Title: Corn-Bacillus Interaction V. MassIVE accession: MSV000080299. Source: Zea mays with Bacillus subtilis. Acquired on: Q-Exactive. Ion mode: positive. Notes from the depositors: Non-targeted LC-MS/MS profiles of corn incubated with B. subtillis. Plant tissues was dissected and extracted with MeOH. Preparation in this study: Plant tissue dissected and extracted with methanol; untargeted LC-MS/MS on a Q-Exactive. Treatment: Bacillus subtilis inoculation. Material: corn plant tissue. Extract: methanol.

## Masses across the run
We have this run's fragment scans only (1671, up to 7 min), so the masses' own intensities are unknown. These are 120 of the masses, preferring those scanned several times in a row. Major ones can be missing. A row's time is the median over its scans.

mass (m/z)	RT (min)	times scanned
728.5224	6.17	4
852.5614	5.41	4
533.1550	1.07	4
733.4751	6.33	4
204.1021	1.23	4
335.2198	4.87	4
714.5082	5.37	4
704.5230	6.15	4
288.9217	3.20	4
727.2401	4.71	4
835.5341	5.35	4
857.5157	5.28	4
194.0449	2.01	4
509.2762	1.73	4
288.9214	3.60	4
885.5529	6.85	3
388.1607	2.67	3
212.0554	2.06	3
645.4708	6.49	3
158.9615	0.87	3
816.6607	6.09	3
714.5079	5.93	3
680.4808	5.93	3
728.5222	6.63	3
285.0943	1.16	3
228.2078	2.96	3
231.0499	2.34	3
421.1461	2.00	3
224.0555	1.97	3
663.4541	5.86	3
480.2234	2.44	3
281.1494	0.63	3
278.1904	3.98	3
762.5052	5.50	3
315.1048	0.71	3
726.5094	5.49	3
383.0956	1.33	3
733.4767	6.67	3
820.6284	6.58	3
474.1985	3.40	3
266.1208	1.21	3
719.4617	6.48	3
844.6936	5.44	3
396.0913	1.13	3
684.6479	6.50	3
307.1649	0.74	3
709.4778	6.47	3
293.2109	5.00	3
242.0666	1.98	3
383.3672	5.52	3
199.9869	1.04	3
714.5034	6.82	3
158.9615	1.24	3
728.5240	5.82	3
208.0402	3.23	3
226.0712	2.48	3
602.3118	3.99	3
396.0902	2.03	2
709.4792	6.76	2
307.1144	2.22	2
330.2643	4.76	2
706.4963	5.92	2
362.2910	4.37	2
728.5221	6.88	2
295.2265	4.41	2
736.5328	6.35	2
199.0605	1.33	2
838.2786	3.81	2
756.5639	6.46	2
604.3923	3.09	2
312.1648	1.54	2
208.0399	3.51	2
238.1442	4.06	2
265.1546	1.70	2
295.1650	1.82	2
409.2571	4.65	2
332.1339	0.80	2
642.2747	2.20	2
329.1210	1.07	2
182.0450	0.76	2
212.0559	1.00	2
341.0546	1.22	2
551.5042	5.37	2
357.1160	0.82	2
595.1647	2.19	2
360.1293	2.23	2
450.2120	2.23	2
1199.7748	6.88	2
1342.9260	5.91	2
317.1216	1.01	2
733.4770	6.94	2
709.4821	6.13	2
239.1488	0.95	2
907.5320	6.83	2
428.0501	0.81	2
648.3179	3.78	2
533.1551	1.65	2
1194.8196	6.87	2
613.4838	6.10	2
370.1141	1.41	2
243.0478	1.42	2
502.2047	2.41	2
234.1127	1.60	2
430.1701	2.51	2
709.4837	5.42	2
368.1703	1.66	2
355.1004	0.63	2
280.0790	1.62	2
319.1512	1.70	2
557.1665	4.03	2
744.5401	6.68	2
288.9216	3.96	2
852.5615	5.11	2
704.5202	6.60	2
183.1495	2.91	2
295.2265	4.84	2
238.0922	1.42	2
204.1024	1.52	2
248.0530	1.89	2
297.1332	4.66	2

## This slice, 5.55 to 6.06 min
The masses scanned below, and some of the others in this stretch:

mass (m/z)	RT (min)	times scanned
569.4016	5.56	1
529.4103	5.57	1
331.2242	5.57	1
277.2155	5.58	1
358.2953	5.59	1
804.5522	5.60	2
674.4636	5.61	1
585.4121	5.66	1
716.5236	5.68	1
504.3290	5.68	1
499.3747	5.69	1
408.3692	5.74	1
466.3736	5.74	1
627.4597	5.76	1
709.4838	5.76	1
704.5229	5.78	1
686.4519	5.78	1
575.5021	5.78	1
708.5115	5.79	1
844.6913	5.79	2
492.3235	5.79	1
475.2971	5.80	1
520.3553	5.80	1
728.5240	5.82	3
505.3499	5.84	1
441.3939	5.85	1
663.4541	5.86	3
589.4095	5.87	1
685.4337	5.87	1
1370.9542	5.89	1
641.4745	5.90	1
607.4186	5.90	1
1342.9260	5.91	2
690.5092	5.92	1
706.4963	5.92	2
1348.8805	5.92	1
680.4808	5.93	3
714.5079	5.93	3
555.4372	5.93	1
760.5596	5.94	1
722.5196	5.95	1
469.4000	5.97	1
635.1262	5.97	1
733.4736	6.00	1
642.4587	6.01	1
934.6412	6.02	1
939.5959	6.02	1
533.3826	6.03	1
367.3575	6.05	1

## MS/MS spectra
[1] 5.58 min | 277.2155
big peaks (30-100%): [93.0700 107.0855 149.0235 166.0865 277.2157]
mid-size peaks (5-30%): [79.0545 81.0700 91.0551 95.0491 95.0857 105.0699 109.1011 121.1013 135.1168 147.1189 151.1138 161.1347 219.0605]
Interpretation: The ion is C18H29O2+. Confidence 1.00.
Annotated peaks:
79.0545 C6H7+
81.0700 C6H9+
91.0551 C7H7+
93.0700 C7H9+
95.0491 C6H7O+
95.0857 C7H11+
105.0699 C8H9+
107.0855 C8H11+
109.1011 C8H13+
121.1013 C9H13+
135.1168 C10H15+
277.2157 C18H29O2+ precursor

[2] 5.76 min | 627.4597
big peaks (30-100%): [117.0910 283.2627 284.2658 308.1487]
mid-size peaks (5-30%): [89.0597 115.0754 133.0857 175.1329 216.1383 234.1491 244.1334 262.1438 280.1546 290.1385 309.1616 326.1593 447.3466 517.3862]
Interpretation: Likely formula C34H59NO8 ([M+NH4]+, ion C34H63N2O8+). A better scan would help confirm this. Confidence 0.71.
Annotated peaks:
115.0754 C6H11O2+
117.0910 C6H13O2+
175.1329 C9H19O3+
216.1383 C14H18NO+
234.1491 C14H20NO2+
244.1334 C15H18NO2+
262.1438 C15H20NO3+
280.1546 C15H22NO4+
283.2627 C18H35O2+
290.1385 C16H20NO4+
308.1487 C16H22NO5+
309.1616 C19H21N2O2+
326.1593 C16H24NO6+
447.3466 C28H47O4+
517.3862 C27H53N2O7+

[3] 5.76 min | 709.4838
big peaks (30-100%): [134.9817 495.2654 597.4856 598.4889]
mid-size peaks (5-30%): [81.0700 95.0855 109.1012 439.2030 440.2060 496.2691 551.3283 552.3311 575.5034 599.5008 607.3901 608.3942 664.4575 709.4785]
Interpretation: Likely formula C38H71O8P ([M+Na]+, ion C38H71NaO8P+). Confidence 0.75.
Annotated peaks:
81.0700 C6H9+
95.0855 C7H11+
109.1012 C8H13+
134.9817 CH5NaO4P+
599.5008 C37H68NaO4+
709.4785 C38H71NaO8P+ precursor
Structure candidates for C38H71O8P [M+Na]+, most likely first:
CCCCCC=CCC=CCCCCCCCC(=O)OC(COC(=O)CCCCCCCCCCCCCCC)COP(=O)(O)OC, p=0.10
CCCC=CCC=CCCCCCCCC(=O)OC(COC(=O)CCCCCCCCCCCCCCCCC)COP(=O)(O)OC, p=0.05
CCCCCCC=CCC=CCCCCCCCC(=O)OC(COC(=O)CCCCCCCCCCCCCC)COP(=O)(O)OC, p=0.05
CCCCC=CCCCCCCCC(=O)OCC(COP(=O)(O)OC)OC(=O)CCCCCCCCCC=CCCCCCCCC, p=0.03
not listed, p=0.77

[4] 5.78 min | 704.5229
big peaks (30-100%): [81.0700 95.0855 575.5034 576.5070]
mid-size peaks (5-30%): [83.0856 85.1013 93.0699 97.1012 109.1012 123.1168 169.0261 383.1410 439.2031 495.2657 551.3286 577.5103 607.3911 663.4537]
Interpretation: [M+NH4]+ of C38H71O8P; a weak lead is CCCCC=CCC=CCCCCCCCC(=O)OC(COC(=O)CCCCCCCCCCCCCCCC)COP(=O)(O)OC or something close to it. Confidence 0.52.
Annotated peaks:
81.0700 C6H9+
83.0856 C6H11+
85.1013 C6H13+
93.0699 C7H9+
95.0855 C7H11+
97.1012 C7H13+
109.1012 C8H13+
123.1168 C9H15+
169.0261 C4H10O5P+
575.5034 C37H67O4+

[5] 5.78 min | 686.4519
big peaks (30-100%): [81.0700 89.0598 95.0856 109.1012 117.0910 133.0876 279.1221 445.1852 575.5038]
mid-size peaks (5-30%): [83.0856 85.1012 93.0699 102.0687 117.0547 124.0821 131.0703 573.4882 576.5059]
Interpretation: By mass alone: 117.0547 C5H9O3+, 109.1012 C8H13+, 95.0856 C7H11+, 93.0699 C7H9+, 89.0598 C4H9O2+, 85.1012 C6H13+, 83.0856 C6H11+, 81.0700 C6H9+. Possible markers: 89.0598 (polyethylene glycol unit). Formula: undetermined. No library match.

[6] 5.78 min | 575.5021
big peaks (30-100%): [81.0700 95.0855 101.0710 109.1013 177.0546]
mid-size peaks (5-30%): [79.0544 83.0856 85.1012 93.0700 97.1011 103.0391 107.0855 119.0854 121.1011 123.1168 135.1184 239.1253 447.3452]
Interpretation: Best ion formula, uncertain: C37H67O4+. The call may need more than this one scan. Confidence 0.55.
Annotated peaks:
79.0544 C6H7+
81.0700 C6H9+
83.0856 C6H11+
85.1012 C6H13+
93.0700 C7H9+
95.0855 C7H11+
97.1011 C7H13+
103.0391 C4H7O3+
107.0855 C8H11+
109.1013 C8H13+
119.0854 C9H11+
121.1011 C9H13+
123.1168 C9H15+
177.0546 C10H9O3+
447.3452 C28H47O4+

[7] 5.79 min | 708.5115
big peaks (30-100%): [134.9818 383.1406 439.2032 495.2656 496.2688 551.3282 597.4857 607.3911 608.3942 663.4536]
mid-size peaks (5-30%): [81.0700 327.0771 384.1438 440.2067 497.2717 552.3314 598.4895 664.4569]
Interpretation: Precursor loses C2H7N to 663.4536. By mass alone: 81.0700 C6H9+. Formula: undetermined. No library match.

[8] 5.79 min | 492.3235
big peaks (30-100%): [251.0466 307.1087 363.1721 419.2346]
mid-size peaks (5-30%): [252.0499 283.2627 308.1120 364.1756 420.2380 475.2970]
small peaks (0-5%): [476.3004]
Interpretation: [M+NH4]+ of C28H43O4P; best candidate, uncertain: bis(2,4-ditert-butylphenyl) hydrogen phosphate, CC(C)(C)c1ccc(OP(=O)(O)Oc2ccc(C(C)(C)C)cc2C(C)(C)C)c(C(C)(C)C)c1. Confidence 0.64. Likely class: Organic phosphoric acids and derivatives.
Annotated peaks:
251.0466 C12H12O4P+
307.1087 C16H20O4P+
363.1721 C20H28O4P+
419.2346 C24H36O4P+
475.2970 C28H44O4P+
Structure candidates for C28H43O4P [M+NH4]+, most likely first:
bis(2,4-ditert-butylphenyl) hydrogen phosphate, CC(C)(C)c1ccc(OP(=O)(O)Oc2ccc(C(C)(C)C)cc2C(C)(C)C)c(C(C)(C)C)c1, p=0.64
bis(2,6-ditert-butylphenyl) hydrogen phosphate, CC(C)(C)c1cccc(C(C)(C)C)c1OP(=O)(O)Oc1c(C(C)(C)C)cccc1C(C)(C)C, p=0.04
bis(3,5-ditert-butylphenyl) hydrogen phosphate, CC(C)(C)c1cc(OP(=O)(O)Oc2cc(C(C)(C)C)cc(C(C)(C)C)c2)cc(C(C)(C)C)c1, p=0.03
not listed, p=0.29

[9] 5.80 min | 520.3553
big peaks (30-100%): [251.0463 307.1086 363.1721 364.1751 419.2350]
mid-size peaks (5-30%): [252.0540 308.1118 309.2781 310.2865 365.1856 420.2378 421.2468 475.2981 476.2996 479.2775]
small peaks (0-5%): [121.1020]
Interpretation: [M+NH4]+ of C30H47O4P; best candidate, uncertain: bis(2,4-ditert-butylphenyl) ethyl phosphate, CCOP(=O)(Oc1ccc(C(C)(C)C)cc1C(C)(C)C)Oc1ccc(C(C)(C)C)cc1C(C)(C)C. Confidence 0.66.
Annotated peaks:
121.1020 C9H13+
251.0463 C12H12O4P+
307.1086 C16H20O4P+
363.1721 C20H28O4P+
419.2350 C24H36O4P+
475.2981 C28H44O4P+
Structure candidates for C30H47O4P [M+NH4]+, most likely first:
bis(2,4-ditert-butylphenyl) ethyl phosphate, CCOP(=O)(Oc1ccc(C(C)(C)C)cc1C(C)(C)C)Oc1ccc(C(C)(C)C)cc1C(C)(C)C, p=0.66
not listed, p=0.34

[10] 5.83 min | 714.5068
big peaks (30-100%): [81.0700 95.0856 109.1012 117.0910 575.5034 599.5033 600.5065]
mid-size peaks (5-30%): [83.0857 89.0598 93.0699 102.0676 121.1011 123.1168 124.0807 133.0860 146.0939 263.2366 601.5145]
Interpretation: Best ion formula, uncertain: C39H73NO8P+. Confidence 0.83.
Annotated peaks:
81.0700 C6H9+
83.0857 C6H11+
93.0699 C7H9+
95.0856 C7H11+
109.1012 C8H13+
117.0910 C6H13O2+
121.1011 C9H13+
123.1168 C9H15+
263.2366 C18H31O+
575.5034 C37H67O4+

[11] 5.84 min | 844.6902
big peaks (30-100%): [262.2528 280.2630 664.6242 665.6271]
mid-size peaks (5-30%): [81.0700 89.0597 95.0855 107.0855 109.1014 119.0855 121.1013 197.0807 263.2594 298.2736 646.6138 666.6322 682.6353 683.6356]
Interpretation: A weak lead: HexCer 42:1;O4, C48H93NO10, [M+H]+. Confidence 0.60.
Annotated peaks:
81.0700 C6H9+
95.0855 C7H11+
107.0855 C8H11+
109.1014 C8H13+
119.0855 C9H11+
121.1013 C9H13+
197.0807 C10H13O4+
262.2528 C18H32N+
280.2630 C18H34NO+
298.2736 C18H36NO2+
646.6138 C42H80NO3+
664.6242 C42H82NO4+
665.6271 C46H81O2+
682.6353 C42H84NO5+
683.6356 C46H83O3+

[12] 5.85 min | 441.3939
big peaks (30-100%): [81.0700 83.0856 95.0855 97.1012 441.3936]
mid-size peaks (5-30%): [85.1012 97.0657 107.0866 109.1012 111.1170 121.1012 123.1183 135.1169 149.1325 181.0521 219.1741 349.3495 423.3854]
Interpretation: A weak lead: MG 24:1, C27H52O4, [M+H]+. Confidence 0.59.
Annotated peaks:
81.0700 C6H9+
83.0856 C6H11+
85.1012 C6H13+
95.0855 C7H11+
97.0657 C6H9O+
97.1012 C7H13+
107.0866 C8H11+
109.1012 C8H13+
111.1170 C8H15+
121.1012 C9H13+
135.1169 C10H15+
149.1325 C11H17+
219.1741 C15H23O+
423.3854 C27H51O3+
441.3936 C27H53O4+ precursor

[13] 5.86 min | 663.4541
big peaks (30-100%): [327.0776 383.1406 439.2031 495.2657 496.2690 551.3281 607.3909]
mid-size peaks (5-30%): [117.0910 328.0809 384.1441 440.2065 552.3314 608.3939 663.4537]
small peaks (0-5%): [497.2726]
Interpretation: Neutral formula C42H63O4P ([M+H]+); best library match Tris(2,4-di-tert-butylphenyl)phosphate, SMILES c1(OP(=O)(Oc2ccc(C(C)(C)C)cc2C(C)(C)C)Oc2ccc(C(C)(C)C)cc2C(C)(C)C)ccc(C(C)(C)C)cc1C(C)(C)C.
Annotated peaks:
327.0776 C18H16O4P+
383.1406 C22H24O4P+
439.2031 C26H32O4P+
495.2657 C30H40O4P+
551.3281 C34H48O4P+
607.3909 C38H56O4P+
663.4537 C42H64O4P+ precursor

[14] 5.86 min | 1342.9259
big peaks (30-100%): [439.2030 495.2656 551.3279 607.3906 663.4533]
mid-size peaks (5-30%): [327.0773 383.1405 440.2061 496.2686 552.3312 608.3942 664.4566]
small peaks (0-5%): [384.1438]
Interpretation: Elutes with scan 13, and the two masses fit one molecule, C42H63O4P, as [M+H]+ there and [2M+NH4]+ here. That would make the ion C84H130NO8P2+.

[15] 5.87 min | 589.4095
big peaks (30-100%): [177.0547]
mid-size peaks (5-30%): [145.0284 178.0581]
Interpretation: Best ion formula, uncertain: C35H57O7+. Confidence 0.80.
Annotated peaks:
145.0284 C9H5O2+
177.0547 C10H9O3+

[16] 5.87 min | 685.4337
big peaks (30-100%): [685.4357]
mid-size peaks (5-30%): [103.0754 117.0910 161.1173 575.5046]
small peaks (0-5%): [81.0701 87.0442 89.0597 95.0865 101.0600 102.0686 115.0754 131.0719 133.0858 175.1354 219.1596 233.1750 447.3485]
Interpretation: Elutes with scan 13, and the two masses fit one molecule, C42H63O4P, as [M+H]+ there and [M+Na]+ here. From this scan alone: By mass alone: 117.0910 C6H13O2+, 115.0754 C6H11O2+, 101.0600 C5H9O2+, 89.0597 C4H9O2+, 87.0442 C4H7O2+, 81.0701 C6H9+. Possible markers: 89.0597 (polyethylene glycol unit). Formula: undetermined. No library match.

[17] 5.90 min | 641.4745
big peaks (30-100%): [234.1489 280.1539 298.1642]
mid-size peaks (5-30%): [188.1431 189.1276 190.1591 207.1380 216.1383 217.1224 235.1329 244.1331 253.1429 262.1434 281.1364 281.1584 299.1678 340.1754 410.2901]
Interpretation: Best ion formula, uncertain: C35H65N2O8+. Confidence 0.67.
Annotated peaks:
188.1431 C13H18N+
189.1276 C13H17O+
190.1591 C13H20N+
207.1380 C13H19O2+
216.1383 C14H18NO+
217.1224 C14H17O2+
234.1489 C14H20NO2+
235.1329 C14H19O3+
244.1331 C15H18NO2+
253.1429 C14H21O4+
262.1434 C15H20NO3+
280.1539 C15H22NO4+
298.1642 C15H24NO5+
340.1754 C17H26NO6+
410.2901 C23H40NO5+

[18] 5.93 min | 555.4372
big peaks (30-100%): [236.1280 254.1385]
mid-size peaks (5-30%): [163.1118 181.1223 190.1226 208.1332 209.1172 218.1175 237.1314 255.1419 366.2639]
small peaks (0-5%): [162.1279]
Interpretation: Best ion formula, uncertain: C31H59N2O6+. Confidence 0.57.
Annotated peaks:
162.1279 C11H16N+
163.1118 C11H15O+
181.1223 C11H17O2+
190.1226 C12H16NO+
208.1332 C12H18NO2+
209.1172 C12H17O3+
218.1175 C13H16NO2+
236.1280 C13H18NO3+
254.1385 C13H20NO4+
366.2639 C21H36NO4+

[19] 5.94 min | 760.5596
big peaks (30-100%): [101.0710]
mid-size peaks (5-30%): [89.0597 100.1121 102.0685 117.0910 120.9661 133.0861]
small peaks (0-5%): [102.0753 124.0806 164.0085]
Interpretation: By mass alone: 133.0861 C6H13O3+, 101.0710 C4H9N2O+, 100.1121 C6H14N+, 89.0597 C4H9O2+. Formula: undetermined. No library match.

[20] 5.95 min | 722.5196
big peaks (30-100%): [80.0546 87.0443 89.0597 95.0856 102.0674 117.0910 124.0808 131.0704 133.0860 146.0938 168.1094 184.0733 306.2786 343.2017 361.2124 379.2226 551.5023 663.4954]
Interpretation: By mass alone: 133.0860 C6H13O3+, 131.0704 C6H11O3+, 95.0856 C7H11+, 89.0597 C4H9O2+, 87.0443 C4H7O2+. Possible markers: 133.0860 (polyethylene glycol unit), 89.0597 (polyethylene glycol unit). Formula: undetermined. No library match.

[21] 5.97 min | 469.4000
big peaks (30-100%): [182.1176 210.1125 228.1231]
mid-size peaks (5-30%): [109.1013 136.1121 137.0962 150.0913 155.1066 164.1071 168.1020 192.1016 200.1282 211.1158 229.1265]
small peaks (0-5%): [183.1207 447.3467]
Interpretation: Tentative formulas, best first: C27H53N2O4+, score 0.62. If right, neutral C27H52N2O4, [M+H]+. Under C27H53N2O4+: assigned ions: 228.1231 C11H18NO4+, 210.1125 C11H16NO3+, 200.1282 C10H18NO3+, 192.1016 C11H14NO2+, 182.1176 C10H16NO2+, 168.1020 C9H14NO2+, 164.1071 C10H14NO+, 155.1066 C9H15O2+, 150.0913 C9H12NO+, 137.0962 C9H13O+, 136.1121 C9H14N+, 109.1013 C8H13+. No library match.

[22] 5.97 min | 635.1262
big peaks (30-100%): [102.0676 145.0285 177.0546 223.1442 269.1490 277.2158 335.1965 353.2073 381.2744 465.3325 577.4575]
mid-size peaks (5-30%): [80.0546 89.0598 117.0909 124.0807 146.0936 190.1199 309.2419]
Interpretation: By mass alone: 89.0598 C4H9O2+. Possible markers: 89.0598 (polyethylene glycol unit). Formula: undetermined. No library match.

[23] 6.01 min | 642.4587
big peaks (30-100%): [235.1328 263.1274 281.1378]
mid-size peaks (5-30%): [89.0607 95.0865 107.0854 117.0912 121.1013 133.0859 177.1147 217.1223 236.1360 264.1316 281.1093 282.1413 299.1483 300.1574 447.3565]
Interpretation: Best ion formula, uncertain: C35H64NO9+. This ion alone may not settle the call. Confidence 0.72.
Annotated peaks:
95.0865 C7H11+
107.0854 C8H11+
117.0912 C6H13O2+
121.1013 C9H13+
217.1223 C14H17O2+
235.1328 C14H19O3+
263.1274 C15H19O4+
281.1378 C15H21O5+
299.1483 C15H23O6+

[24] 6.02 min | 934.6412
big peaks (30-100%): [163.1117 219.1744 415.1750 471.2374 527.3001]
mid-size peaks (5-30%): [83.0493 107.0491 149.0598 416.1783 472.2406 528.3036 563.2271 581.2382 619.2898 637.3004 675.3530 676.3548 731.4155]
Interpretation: Likely CC(C)(C)c1cc(CCC(=O)OCC(CO)(COC(=O)CCc2cc(C(C)(C)C)c(O)c(C(C)(C)C)c2)COC(=O)CCc2cc(C(C)(C)C)c(O)c(C(C)(C)C)c2)cc(C(C)(C)C)c1O (C56H84O10, [M+NH4]+). Confidence 0.75.
Annotated peaks:
83.0493 C5H7O+
107.0491 C7H7O+ hydroxybenzyl
149.0598 C9H9O2+
163.1117 C11H15O+
219.1744 C15H23O+ (piece *Cc1cc(C(C)(C)C)c(O)c(C(C)(C)C)c1)
415.1750 C23H27O7+
471.2374 C27H35O7+
527.3001 C31H43O7+
581.2382 C32H37O10+
637.3004 C36H45O10+
Structure candidates for C56H84O10 [M+NH4]+, most likely first:
CC(C)(C)c1cc(CCC(=O)OCC(CO)(COC(=O)CCc2cc(C(C)(C)C)c(O)c(C(C)(C)C)c2)COC(=O)CCc2cc(C(C)(C)C)c(O)c(C(C)(C)C)c2)cc(C(C)(C)C)c1O, p=0.75
not listed, p=0.25

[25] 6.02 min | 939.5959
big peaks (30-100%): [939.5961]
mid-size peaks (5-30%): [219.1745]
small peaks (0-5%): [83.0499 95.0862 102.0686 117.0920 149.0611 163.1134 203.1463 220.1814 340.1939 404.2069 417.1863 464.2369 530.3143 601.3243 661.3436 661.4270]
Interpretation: Elutes with scan 24, and together they fit one molecule, C56H84O10, as [M+NH4]+ there and [M+Na]+ here. So this ion is probably C56H84NaO10+.
Annotated peaks:
83.0499 C5H7O+
95.0862 C7H11+
117.0920 C6H13O2+
219.1745 C15H23O+
220.1814 C15H24O+•
417.1863 C30H25O2+
661.4270 C36H62NaO9+
939.5961 C56H84NaO10+ precursor
Structure candidates for C56H84O10 [M+Na]+, most likely first:
CC(C)(C)c1cc(CCC(=O)OCC(CO)(COC(=O)CCc2cc(C(C)(C)C)c(O)c(C(C)(C)C)c2)COC(=O)CCc2cc(C(C)(C)C)c(O)c(C(C)(C)C)c2)cc(C(C)(C)C)c1O, p=0.46
not listed, p=0.54

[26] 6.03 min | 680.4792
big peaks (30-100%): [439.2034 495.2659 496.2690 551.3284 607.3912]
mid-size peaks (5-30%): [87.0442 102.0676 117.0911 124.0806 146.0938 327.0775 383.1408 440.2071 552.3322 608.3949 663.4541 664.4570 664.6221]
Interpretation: Comes out with scan 13, and together they fit one molecule, C42H63O4P, as [M+H]+ there and [M+NH4]+ here. Likely Tris(2,4-di-tert-butylphenyl)phosphate, CC(C)(C)c1ccc(OP(=O)(Oc2ccc(C(C)(C)C)cc2C(C)(C)C)Oc2ccc(C(C)(C)C)cc2C(C)(C)C)c(C(C)(C)C)c1 (C42H63O4P, [M+NH4]+). Confidence 0.83. Likely class: Organic phosphoric acids and derivatives.
Annotated peaks:
327.0775 C18H16O4P+
383.1408 C22H24O4P+
439.2034 C26H32O4P+
495.2659 C30H40O4P+
551.3284 C34H48O4P+
607.3912 C38H56O4P+
663.4541 C42H64O4P+
Structure candidates for C42H63O4P [M+NH4]+, most likely first:
Tris(2,4-di-tert-butylphenyl)phosphate, CC(C)(C)c1ccc(OP(=O)(Oc2ccc(C(C)(C)C)cc2C(C)(C)C)Oc2ccc(C(C)(C)C)cc2C(C)(C)C)c(C(C)(C)C)c1, p=0.83
not listed, p=0.17

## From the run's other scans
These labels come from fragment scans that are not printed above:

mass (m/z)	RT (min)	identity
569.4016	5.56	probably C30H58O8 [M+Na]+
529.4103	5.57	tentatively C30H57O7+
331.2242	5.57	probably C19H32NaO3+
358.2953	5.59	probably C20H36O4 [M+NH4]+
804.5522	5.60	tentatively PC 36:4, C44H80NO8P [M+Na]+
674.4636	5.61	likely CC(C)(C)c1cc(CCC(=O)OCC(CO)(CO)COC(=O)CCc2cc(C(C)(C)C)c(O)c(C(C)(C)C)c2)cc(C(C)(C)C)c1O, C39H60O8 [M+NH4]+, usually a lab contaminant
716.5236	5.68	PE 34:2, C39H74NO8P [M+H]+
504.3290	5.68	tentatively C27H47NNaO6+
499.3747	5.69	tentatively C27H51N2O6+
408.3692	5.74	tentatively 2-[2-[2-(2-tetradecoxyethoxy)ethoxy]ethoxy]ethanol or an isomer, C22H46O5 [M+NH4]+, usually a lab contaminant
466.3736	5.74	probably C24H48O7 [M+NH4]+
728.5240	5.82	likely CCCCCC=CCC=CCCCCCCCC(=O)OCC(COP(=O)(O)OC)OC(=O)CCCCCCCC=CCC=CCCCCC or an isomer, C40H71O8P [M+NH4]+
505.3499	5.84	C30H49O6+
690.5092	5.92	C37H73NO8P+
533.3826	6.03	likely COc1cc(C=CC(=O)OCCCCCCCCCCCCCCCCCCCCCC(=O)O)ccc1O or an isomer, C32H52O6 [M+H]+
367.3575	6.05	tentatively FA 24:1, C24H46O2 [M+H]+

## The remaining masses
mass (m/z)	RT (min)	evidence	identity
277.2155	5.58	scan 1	C18H29O2+
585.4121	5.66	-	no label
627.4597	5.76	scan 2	probably C34H59NO8 [M+NH4]+
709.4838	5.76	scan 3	probably C38H71O8P [M+Na]+
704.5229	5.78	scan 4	tentatively CCCCC=CCC=CCCCCCCCC(=O)OC(COC(=O)CCCCCCCCCCCCCCCC)COP(=O)(O)OC or an isomer, C38H71O8P [M+NH4]+
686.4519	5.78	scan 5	no label
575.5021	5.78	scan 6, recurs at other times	tentatively C37H67O4+ (perhaps background, or a peak's tail)
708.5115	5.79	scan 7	no label
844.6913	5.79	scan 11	tentatively HexCer 42:1;O4, C48H93NO10 [M+H]+
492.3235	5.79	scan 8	tentatively bis(2,4-ditert-butylphenyl) hydrogen phosphate, C28H43O4P [M+NH4]+, usually a lab contaminant
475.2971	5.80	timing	probably [M+H]+ of the molecule that gives 492.3235 (C28H43O4P), usually a lab contaminant
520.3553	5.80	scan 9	tentatively bis(2,4-ditert-butylphenyl) ethyl phosphate, C30H47O4P [M+NH4]+, usually a lab contaminant
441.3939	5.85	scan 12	tentatively MG 24:1, C27H52O4 [M+H]+
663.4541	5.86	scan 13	putatively Tris(2,4-di-tert-butylphenyl)phosphate, C42H63O4P [M+H]+, usually a lab contaminant
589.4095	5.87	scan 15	tentatively C35H57O7+
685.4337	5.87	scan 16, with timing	probably [M+Na]+ of the molecule that gives 663.4541 (putatively Tris(2,4-di-tert-butylphenyl)phosphate), usually a lab contaminant
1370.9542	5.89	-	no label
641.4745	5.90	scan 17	tentatively C35H65N2O8+
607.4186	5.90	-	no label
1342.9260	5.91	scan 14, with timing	probably [2M+NH4]+ of the molecule that gives 663.4541 (putatively Tris(2,4-di-tert-butylphenyl)phosphate), usually a lab contaminant
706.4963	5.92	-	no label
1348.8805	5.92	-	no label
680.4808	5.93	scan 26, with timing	probably [M+NH4]+ of the molecule that gives 663.4541 (putatively Tris(2,4-di-tert-butylphenyl)phosphate), usually a lab contaminant
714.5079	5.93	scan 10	tentatively C39H73NO8P+
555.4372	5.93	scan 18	tentatively C31H59N2O6+
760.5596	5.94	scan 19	no label
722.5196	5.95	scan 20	no label
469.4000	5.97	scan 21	no label
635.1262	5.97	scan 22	no label
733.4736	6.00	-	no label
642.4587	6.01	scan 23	tentatively C35H64NO9+
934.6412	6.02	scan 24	likely CC(C)(C)c1cc(CCC(=O)OCC(CO)(COC(=O)CCc2cc(C(C)(C)C)c(O)c(C(C)(C)C)c2)COC(=O)CCc2cc(C(C)(C)C)c(O)c(C(C)(C)C)c2)cc(C(C)(C)C)c1O, C56H84O10 [M+NH4]+, usually a lab contaminant
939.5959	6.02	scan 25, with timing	probably [M+Na]+ of the molecule that gives 934.6412 (C56H84O10), usually a lab contaminant

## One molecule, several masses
- At 5.79 min, 2 masses probably come from one molecule, tentatively bis(2,4-ditert-butylphenyl) hydrogen phosphate (C28H43O4P), usually a lab contaminant: 492.3235 [M+NH4]+ and 475.2971 [M+H]+.
- At 5.86 min, 4 masses probably come from one molecule, putatively Tris(2,4-di-tert-butylphenyl)phosphate (C42H63O4P), usually a lab contaminant: 663.4541 [M+H]+, 685.4337 [M+Na]+, 680.4808 [M+NH4]+ and 1342.9260 [2M+NH4]+.
- At 6.02 min, 2 masses probably come from one molecule, likely CC(C)(C)c1cc(CCC(=O)OCC(CO)(COC(=O)CCc2cc(C(C)(C)C)c(O)c(C(C)(C)C)c2)COC(=O)CCc2cc(C(C)(C)C)c(O)c(C(C)(C)C)c2)cc(C(C)(C)C)c1O (C56H84O10), usually a lab contaminant: 934.6412 [M+NH4]+ and 939.5959 [M+Na]+.